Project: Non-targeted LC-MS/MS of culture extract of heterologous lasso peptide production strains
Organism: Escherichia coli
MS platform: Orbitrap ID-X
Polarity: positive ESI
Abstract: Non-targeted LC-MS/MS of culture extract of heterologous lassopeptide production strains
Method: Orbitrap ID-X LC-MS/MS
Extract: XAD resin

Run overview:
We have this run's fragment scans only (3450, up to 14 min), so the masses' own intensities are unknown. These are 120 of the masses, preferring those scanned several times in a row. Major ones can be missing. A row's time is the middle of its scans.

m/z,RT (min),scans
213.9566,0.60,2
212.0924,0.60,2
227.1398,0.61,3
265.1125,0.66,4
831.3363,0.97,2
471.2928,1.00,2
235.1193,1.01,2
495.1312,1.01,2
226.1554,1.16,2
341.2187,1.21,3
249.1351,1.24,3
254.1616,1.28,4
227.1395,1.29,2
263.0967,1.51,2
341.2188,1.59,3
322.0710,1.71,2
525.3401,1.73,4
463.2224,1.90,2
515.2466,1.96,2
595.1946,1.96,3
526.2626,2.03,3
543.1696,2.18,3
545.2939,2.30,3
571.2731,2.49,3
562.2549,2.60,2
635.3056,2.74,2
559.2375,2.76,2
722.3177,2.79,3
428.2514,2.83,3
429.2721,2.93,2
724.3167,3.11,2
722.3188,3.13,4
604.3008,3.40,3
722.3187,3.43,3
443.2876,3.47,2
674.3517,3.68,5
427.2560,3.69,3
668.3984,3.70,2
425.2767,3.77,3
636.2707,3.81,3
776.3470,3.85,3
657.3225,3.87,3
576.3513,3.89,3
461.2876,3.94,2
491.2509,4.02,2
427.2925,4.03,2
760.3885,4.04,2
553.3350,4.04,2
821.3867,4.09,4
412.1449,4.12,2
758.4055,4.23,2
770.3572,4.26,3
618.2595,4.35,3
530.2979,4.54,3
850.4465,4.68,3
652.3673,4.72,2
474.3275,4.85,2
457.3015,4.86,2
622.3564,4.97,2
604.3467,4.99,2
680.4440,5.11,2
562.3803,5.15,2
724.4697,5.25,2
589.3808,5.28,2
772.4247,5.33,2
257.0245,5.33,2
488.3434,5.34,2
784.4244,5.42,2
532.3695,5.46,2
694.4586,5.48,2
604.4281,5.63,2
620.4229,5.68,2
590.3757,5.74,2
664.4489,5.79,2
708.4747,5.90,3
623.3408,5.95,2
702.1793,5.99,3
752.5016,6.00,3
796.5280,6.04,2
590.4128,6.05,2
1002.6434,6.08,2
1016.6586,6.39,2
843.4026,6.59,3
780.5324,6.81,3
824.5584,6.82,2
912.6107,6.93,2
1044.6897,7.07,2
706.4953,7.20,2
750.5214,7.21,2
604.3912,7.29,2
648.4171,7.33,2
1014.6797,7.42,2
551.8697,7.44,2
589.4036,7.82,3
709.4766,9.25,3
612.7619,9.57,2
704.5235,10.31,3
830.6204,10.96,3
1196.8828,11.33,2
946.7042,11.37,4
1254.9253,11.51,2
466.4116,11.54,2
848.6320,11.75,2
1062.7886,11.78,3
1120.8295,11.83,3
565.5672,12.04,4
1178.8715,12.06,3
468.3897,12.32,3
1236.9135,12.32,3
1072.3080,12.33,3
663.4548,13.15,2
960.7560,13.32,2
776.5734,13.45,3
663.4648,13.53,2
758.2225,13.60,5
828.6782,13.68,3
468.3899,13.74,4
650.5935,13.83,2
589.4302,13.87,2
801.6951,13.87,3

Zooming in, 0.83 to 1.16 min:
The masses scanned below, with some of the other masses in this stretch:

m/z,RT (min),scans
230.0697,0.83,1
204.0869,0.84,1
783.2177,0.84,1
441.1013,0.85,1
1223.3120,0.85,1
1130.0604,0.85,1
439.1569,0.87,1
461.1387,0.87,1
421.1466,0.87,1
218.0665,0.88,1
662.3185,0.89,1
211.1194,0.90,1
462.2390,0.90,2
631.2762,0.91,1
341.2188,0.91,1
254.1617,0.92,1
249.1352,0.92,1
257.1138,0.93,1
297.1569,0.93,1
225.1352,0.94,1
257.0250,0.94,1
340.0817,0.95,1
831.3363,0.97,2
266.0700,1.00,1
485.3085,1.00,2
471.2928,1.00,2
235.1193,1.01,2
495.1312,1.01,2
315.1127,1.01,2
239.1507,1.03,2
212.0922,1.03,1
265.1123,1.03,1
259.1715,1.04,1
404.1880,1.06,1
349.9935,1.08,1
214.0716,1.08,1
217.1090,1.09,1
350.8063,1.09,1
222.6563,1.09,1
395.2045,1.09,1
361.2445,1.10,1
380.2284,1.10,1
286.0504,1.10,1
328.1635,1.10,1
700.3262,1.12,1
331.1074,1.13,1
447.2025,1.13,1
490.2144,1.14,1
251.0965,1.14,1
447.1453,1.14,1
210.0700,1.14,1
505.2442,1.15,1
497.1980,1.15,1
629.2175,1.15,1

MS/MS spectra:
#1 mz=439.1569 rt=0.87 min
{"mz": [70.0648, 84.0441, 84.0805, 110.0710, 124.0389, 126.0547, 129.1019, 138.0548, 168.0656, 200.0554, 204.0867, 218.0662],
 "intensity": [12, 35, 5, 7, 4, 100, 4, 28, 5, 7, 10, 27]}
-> Likely formula C16H26N2O12 ([M+H]+, ion C16H27N2O12+). Confidence 0.96.

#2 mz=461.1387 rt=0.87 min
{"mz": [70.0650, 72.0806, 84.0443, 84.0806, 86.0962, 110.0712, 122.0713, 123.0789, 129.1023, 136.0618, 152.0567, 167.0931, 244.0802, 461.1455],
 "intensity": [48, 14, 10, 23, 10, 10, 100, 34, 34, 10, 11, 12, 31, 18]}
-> Elutes with scan 1, and the two masses fit one molecule, C16H26N2O12, as [M+H]+ there and [M+Na]+ here. That would make the ion C16H26N2NaO12+.

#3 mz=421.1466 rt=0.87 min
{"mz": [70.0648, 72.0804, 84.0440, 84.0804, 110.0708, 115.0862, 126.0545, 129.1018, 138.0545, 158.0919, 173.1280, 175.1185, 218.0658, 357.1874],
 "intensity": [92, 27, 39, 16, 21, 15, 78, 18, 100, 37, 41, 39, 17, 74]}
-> Ion formula C16H25N2O11+; adduct and structure open. Another ion of the same compound would help confirm this. Confidence 0.95.

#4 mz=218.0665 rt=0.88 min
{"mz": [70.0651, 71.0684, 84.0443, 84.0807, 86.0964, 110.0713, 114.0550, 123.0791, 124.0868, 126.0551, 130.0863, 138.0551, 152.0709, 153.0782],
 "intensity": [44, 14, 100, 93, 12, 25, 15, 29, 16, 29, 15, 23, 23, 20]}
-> Fragment formulas: 126.0551 C6H8NO2+, 84.0807 C5H10N+, 84.0443 C4H6NO+, 70.0651 C4H8N+. Likely formula C8H11NO6 ([M+H]+, ion C8H12NO6+). Confidence 0.84. Class: Carboxylic acids and derivatives.

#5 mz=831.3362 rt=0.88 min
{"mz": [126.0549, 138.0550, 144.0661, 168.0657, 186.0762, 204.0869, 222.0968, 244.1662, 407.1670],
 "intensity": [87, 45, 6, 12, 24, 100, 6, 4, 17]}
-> Assigned product ions: 407.1670 C16H27N2O10+, 204.0869 C8H14NO5+, 186.0762 C8H12NO4+, 168.0657 C8H10NO3+, 138.0550 C7H8NO2+, 126.0549 C6H8NO2+. Likely formula C32H54N4O21 ([M+H]+, ion C32H55N4O21+). Confidence 0.92.
Possible structures for C32H54N4O21 [M+H]+ (probability):
- N,N',N'',N'''-tetraacetylchitotetraose, CC(=O)NC1C(O)OC(CO)C(OC2OC(CO)C(OC3OC(CO)C(OC4OC(CO)C(O)C(O)C4NC(C)=O)C(O)C3NC(C)=O)C(O)C2NC(C)=O)C1O 0.15
- beta-GalpNAc-(1->4)-GlcpNAc-(1->3)-GalpNAc-(1->4)-GlcpNAc, CC(=O)NC1C(O)OC(CO)C(OC2OC(CO)C(O)C(OC3OC(CO)C(OC4OC(CO)C(O)C(O)C4NC(C)=O)C(O)C3NC(C)=O)C2NC(C)=O)C1O 0.03
- other 0.82

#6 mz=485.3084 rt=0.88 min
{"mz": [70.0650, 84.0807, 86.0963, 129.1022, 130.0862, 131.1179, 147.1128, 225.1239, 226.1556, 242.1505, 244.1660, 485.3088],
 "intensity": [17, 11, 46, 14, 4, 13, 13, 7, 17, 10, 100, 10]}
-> Assigned ions: 244.1660 C11H22N3O3+, 226.1556 C11H20N3O2+, 86.0963 C5H12N+, 70.0650 C4H8N+. Likely formula C22H40N6O6 ([M+H]+, ion C22H41N6O6+). Confidence 0.97.
Possible structures for C22H40N6O6 [M+H]+ (probability):
- CCC(C)C(N)C(=O)NC(CCC(N)=O)C(=O)N1CCCC1C(=O)NC(CCCCN)C(=O)O (in silico) 0.17
- CC(C)CC(N)C(=O)NC(CCC(N)=O)C(=O)N1CCCC1C(=O)NC(CCCCN)C(=O)O (in silico) 0.03
- other 0.80

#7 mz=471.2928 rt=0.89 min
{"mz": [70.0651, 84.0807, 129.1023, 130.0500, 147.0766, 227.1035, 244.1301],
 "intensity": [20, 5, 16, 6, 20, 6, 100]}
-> Ion formula C21H39N6O6+; adduct and structure open. Confidence 1.00.

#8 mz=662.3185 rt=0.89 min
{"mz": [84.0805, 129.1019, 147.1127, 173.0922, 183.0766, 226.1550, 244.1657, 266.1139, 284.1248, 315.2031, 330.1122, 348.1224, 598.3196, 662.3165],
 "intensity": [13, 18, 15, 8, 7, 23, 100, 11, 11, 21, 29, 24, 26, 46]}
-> Likely formula C27H47N7O10S ([M+H]+, ion C27H48N7O10S+). Confidence 0.94. Class: Polypeptides.
Possible structures for C27H47N7O10S [M+H]+ (probability):
- CC(NC(=O)C(N)CCC(=O)O)C(=O)NC(CCS(C)=O)C(=O)NC(C)C(=O)N1CCCC1C(=O)NC(CCCCN)C(=O)O (in silico) 0.17
- other 0.83

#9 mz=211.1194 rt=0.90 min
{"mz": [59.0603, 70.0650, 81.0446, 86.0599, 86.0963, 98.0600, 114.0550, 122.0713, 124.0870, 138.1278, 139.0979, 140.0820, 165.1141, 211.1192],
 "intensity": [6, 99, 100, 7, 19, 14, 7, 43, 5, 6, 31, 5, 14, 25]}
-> Likely formula C9H14N4O2 ([M+H]+, ion C9H15N4O2+). Confidence 0.96.
Possible structures for C9H14N4O2 [M+H]+ (probability):
- Cc1ncc(CNC(=O)C(C)O)c(N)n1 (in silico) 0.09
- Cc1ncc(CN(C=O)CCO)c(N)n1 0.04
- other 0.87

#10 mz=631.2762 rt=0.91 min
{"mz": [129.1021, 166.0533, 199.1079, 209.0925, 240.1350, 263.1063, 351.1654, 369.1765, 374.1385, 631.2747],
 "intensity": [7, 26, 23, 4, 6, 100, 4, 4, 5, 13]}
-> Likely formula C26H42N6O10S ([M+H]+, ion C26H43N6O10S+). Confidence 0.91.
Possible structures for C26H42N6O10S [M+H]+ (probability):
- CS(=O)CCC(NC(=O)C1CCCN1C(=O)C(CCC(=O)O)NC(=O)C(CCCCN)NC(=O)C1CCC(=O)N1)C(=O)O (in silico) 0.23
- other 0.77

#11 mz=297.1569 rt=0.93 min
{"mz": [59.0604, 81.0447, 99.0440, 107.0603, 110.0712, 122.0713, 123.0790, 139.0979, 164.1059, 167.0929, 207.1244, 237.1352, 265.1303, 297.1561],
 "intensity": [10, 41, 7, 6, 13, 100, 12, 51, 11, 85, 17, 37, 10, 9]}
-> Best ion formula, uncertain: C13H21N4O4+. Another ion of the same compound would help confirm this. Confidence 0.57.

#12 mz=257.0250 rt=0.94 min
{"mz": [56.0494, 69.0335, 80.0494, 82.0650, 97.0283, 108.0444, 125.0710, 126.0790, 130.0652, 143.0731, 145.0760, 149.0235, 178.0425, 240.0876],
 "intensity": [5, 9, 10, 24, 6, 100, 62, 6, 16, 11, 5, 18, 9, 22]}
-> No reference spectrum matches. Formula candidates: C11H11Cl2N2O+ 0.49. Low-mass fragments fit 97.0283 C5H5O2+, 69.0335 C4H5O+.

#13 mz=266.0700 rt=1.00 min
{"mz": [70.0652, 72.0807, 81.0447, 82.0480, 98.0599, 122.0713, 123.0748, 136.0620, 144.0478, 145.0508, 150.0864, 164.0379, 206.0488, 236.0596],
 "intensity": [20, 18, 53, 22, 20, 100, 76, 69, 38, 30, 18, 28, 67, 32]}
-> Ion formula C9H16NO6S+; adduct and structure open. A better scan would help confirm this.

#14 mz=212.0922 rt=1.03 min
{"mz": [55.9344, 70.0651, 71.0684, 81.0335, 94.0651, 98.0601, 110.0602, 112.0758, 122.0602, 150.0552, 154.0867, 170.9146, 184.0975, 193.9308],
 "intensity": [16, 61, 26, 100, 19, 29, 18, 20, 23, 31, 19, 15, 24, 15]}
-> Fragments: 150.0552 C8H8NO2+, 98.0601 C5H8NO+, 81.0335 C5H5O+, 70.0651 C4H8N+. Ion formula C10H14NO4+; adduct and structure open. Confidence 0.99.

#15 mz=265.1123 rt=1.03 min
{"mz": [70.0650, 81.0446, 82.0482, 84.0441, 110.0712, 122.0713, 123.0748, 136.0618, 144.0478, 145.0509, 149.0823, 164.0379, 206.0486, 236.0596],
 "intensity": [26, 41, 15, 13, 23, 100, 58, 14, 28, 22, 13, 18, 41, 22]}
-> Peaks explained: 144.0478 C6H10NOS+, 122.0713 C6H8N3+, 81.0446 C4H5N2+. Ion formula C12H17N4OS+; adduct and structure open. Confidence 0.99.

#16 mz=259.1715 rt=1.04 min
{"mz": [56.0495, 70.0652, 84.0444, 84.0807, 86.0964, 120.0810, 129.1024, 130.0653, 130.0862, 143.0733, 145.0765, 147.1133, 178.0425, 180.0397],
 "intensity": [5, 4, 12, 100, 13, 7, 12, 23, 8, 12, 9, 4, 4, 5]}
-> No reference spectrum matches. No confident formula.

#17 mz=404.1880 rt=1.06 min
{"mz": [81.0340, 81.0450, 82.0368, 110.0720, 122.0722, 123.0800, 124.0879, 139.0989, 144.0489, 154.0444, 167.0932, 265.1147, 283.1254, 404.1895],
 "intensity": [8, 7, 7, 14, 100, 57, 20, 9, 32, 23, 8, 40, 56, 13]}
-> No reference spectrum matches. No confident formula. Low-mass fragments fit 81.0450 C4H5N2+, 81.0340 C5H5O+.

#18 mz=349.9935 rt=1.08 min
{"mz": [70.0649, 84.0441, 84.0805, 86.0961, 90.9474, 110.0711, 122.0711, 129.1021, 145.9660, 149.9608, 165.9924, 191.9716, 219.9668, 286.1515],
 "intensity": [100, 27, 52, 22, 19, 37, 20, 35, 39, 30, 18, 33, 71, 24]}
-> Probably not a sample metabolite as such: iron adduct ion, FeC10H14O10+. Confidence 0.76.

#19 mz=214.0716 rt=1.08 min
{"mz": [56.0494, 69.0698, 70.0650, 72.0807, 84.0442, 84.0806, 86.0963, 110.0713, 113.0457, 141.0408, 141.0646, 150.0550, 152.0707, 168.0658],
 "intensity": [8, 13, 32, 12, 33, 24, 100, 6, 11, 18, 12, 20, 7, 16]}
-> Fragments: 84.0442 C4H6NO+, 70.0650 C4H8N+. Ion formula C9H12NO5+; adduct and structure open.

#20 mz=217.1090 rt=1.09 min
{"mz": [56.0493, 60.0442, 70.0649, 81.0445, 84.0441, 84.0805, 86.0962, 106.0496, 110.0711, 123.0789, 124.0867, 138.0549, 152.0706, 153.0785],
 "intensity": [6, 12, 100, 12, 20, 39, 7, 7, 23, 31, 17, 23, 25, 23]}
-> Tentatively Cyclo(his-pro), O=C1C(Cc2cnc[nH]2)N=C(O)C2CCCN12 (C11H14N4O2, [M+H-H2O]+). Another ion of the same compound would help confirm this. Confidence 0.53.

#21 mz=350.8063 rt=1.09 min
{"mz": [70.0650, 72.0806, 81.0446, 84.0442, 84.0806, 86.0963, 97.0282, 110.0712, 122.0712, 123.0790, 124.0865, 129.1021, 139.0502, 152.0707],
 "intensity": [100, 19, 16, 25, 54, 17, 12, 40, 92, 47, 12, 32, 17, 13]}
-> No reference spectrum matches. No confident formula. Low-mass fragments fit 129.1021 C6H13N2O+, 122.0712 C6H8N3+, 110.0712 C5H8N3+, 84.0806 C5H10N+, 70.0650 C4H8N+. Commonly read as 110.0712 (histidine immonium), 84.0806 (lysine or pipecolate immonium), 70.0650 (proline immonium), though other structures fit.

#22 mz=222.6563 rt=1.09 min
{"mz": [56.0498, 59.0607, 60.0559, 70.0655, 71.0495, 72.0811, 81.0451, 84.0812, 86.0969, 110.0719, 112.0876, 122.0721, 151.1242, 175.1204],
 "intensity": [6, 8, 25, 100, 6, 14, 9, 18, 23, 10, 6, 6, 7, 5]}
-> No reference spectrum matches. No confident formula.

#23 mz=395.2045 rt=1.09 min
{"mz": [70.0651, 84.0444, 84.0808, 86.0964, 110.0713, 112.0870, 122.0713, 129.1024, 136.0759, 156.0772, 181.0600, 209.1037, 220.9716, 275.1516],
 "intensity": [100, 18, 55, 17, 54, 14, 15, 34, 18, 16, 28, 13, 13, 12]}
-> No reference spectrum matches. No confident formula. Low-mass fragments fit 129.1024 C6H13N2O+, 110.0713 C5H8N3+, 84.0808 C5H10N+, 84.0444 C4H6NO+, 70.0651 C4H8N+. Commonly read as 110.0713 (histidine immonium), 84.0808 (lysine or pipecolate immonium), 84.0444 (glutamate or glutamine fragment), though other structures fit.

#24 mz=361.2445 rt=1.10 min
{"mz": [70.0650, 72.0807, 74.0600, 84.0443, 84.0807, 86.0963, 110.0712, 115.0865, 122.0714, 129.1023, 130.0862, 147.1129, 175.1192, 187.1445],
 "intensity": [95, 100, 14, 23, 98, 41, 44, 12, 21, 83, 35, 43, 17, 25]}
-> Tentatively Leu-Lys-Thr, CC(C)CC(N)C(=O)NC(CCCCN)C(=O)NC(C(=O)O)C(C)O or a related isomer (C16H32N4O5, [M+H]+). Confidence 0.50.

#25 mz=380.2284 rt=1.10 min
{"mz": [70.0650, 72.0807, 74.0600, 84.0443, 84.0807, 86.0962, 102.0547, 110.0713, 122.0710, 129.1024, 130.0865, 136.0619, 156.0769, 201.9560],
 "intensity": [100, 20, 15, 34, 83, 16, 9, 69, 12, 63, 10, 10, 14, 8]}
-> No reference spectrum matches. No confident formula. Low-mass fragments fit 129.1024 C6H13N2O+, 110.0713 C5H8N3+, 84.0807 C5H10N+, 84.0443 C4H6NO+, 70.0650 C4H8N+. Commonly read as 110.0713 (histidine immonium), 84.0807 (lysine or pipecolate immonium), 84.0443 (glutamate or glutamine fragment), though other structures fit.

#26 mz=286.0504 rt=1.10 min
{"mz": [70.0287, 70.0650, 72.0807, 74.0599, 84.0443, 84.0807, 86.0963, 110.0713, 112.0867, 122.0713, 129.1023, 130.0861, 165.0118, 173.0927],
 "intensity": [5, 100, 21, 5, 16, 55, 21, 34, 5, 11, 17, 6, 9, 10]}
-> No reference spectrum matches. Formula candidates: C10H12N3O5S+ 0.19. Low-mass fragments fit 110.0713 C5H8N3+, 84.0807 C5H10N+, 84.0443 C4H6NO+, 72.0807 C4H10N+, 70.0650 C4H8N+. Commonly read as 110.0713 (histidine immonium), 84.0807 (lysine or pipecolate immonium), 84.0443 (glutamate or glutamine fragment), though other structures fit.

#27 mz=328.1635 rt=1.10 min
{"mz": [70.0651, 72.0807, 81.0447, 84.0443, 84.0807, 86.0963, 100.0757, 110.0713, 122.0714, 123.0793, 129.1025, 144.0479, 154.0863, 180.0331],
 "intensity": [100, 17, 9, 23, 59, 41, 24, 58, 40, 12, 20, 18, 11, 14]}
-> Peaks explained: 110.0713 C5H8N3+, 86.0963 C5H12N+, 84.0807 C5H10N+, 70.0651 C4H8N+. Best formula C16H20F3N3O as [M+H]+; not identified further.

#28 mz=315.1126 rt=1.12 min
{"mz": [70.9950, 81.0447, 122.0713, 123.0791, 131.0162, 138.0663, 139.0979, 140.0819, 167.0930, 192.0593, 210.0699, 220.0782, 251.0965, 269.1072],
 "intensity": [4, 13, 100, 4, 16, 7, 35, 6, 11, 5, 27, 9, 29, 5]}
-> Best ion formula, uncertain: C12H19N4O4S+. Confidence 0.64.
Possible structures for C12H18N4O4S [M+H]+ (probability):
- CC(=C(CCO)S(=O)O)N(C=O)Cc1cnc(C)nc1N 0.12
- other 0.88

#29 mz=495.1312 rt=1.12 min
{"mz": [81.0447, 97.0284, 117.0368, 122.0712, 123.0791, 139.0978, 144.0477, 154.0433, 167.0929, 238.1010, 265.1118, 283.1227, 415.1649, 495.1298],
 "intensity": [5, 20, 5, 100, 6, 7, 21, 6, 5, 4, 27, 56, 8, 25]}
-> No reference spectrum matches. No confident formula. Low-mass fragments fit 139.0978 C6H11N4+, 122.0712 C6H8N3+, 97.0284 C5H5O2+.

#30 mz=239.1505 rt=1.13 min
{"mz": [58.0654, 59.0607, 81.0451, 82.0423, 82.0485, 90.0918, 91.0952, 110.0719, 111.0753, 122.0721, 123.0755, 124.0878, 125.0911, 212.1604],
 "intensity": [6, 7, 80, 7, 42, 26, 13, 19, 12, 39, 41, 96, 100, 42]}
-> Likely formula C11H18N4O2 ([M+H]+, ion C11H19N4O2+). A better scan would help confirm this. Confidence 0.73.
Possible structures for C11H18N4O2 [M+H]+ (probability):
- Cc1ncc(CN(C=O)C(C)CCO)c(N)n1 (in silico) 0.06
- CCC(CO)N(C=O)Cc1cnc(C)nc1N (in silico) 0.04
- other 0.90

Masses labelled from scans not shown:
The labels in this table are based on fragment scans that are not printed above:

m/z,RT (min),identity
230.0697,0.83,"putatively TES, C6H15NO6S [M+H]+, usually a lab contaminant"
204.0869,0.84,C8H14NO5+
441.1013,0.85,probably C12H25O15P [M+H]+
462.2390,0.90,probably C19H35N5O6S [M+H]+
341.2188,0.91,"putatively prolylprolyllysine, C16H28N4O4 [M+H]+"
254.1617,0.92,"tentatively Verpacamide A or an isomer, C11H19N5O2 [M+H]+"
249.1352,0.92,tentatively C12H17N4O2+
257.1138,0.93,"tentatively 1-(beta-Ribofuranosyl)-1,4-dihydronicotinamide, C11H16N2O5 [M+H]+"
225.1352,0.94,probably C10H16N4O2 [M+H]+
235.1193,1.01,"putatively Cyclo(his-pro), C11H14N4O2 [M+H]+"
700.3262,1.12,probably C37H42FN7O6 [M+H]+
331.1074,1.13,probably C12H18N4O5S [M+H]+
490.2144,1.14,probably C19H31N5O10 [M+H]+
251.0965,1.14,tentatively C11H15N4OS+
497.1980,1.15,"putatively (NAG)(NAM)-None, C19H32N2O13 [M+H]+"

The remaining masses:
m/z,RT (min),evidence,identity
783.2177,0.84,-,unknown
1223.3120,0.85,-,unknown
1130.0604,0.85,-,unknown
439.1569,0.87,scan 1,probably C16H26N2O12 [M+H]+
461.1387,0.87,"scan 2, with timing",probably [M+Na]+ of the molecule that gives 439.1569 (C16H26N2O12)
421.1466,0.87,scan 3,probably C16H25N2O11+
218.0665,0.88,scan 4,probably C8H11NO6 [M+H]+
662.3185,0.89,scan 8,probably C27H47N7O10S [M+H]+
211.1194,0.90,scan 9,probably C9H14N4O2 [M+H]+
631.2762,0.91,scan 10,probably C26H42N6O10S [M+H]+
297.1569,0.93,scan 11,tentatively C13H21N4O4+
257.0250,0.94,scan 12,unknown
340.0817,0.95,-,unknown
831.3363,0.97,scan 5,probably C32H54N4O21 [M+H]+
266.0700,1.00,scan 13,probably C9H16NO6S+
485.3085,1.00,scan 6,probably C22H40N6O6 [M+H]+
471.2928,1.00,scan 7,C21H39N6O6+
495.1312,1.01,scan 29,unknown
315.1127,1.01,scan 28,tentatively C12H19N4O4S+
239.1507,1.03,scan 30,probably C11H18N4O2 [M+H]+
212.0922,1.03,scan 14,C10H14NO4+
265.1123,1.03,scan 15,C12H17N4OS+
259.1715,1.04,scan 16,unknown
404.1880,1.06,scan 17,unknown
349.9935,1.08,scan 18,probably an iron adduct ion
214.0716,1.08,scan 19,probably C9H12NO5+
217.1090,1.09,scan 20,"tentatively Cyclo(his-pro), C11H14N4O2 [M+H-H2O]+"
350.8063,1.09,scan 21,unknown
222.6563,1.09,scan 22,unknown
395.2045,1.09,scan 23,unknown
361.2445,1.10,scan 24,"tentatively Leu-Lys-Thr or an isomer, C16H32N4O5 [M+H]+"
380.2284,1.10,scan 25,unknown
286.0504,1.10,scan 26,unknown
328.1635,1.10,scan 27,probably C16H20F3N3O [M+H]+
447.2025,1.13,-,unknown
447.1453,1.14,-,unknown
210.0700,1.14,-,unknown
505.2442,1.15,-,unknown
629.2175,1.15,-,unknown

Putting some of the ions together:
- At 0.87 min, 2 masses probably come from one molecule, C16H26N2O12: 439.1569 [M+H]+ and 461.1387 [M+Na]+.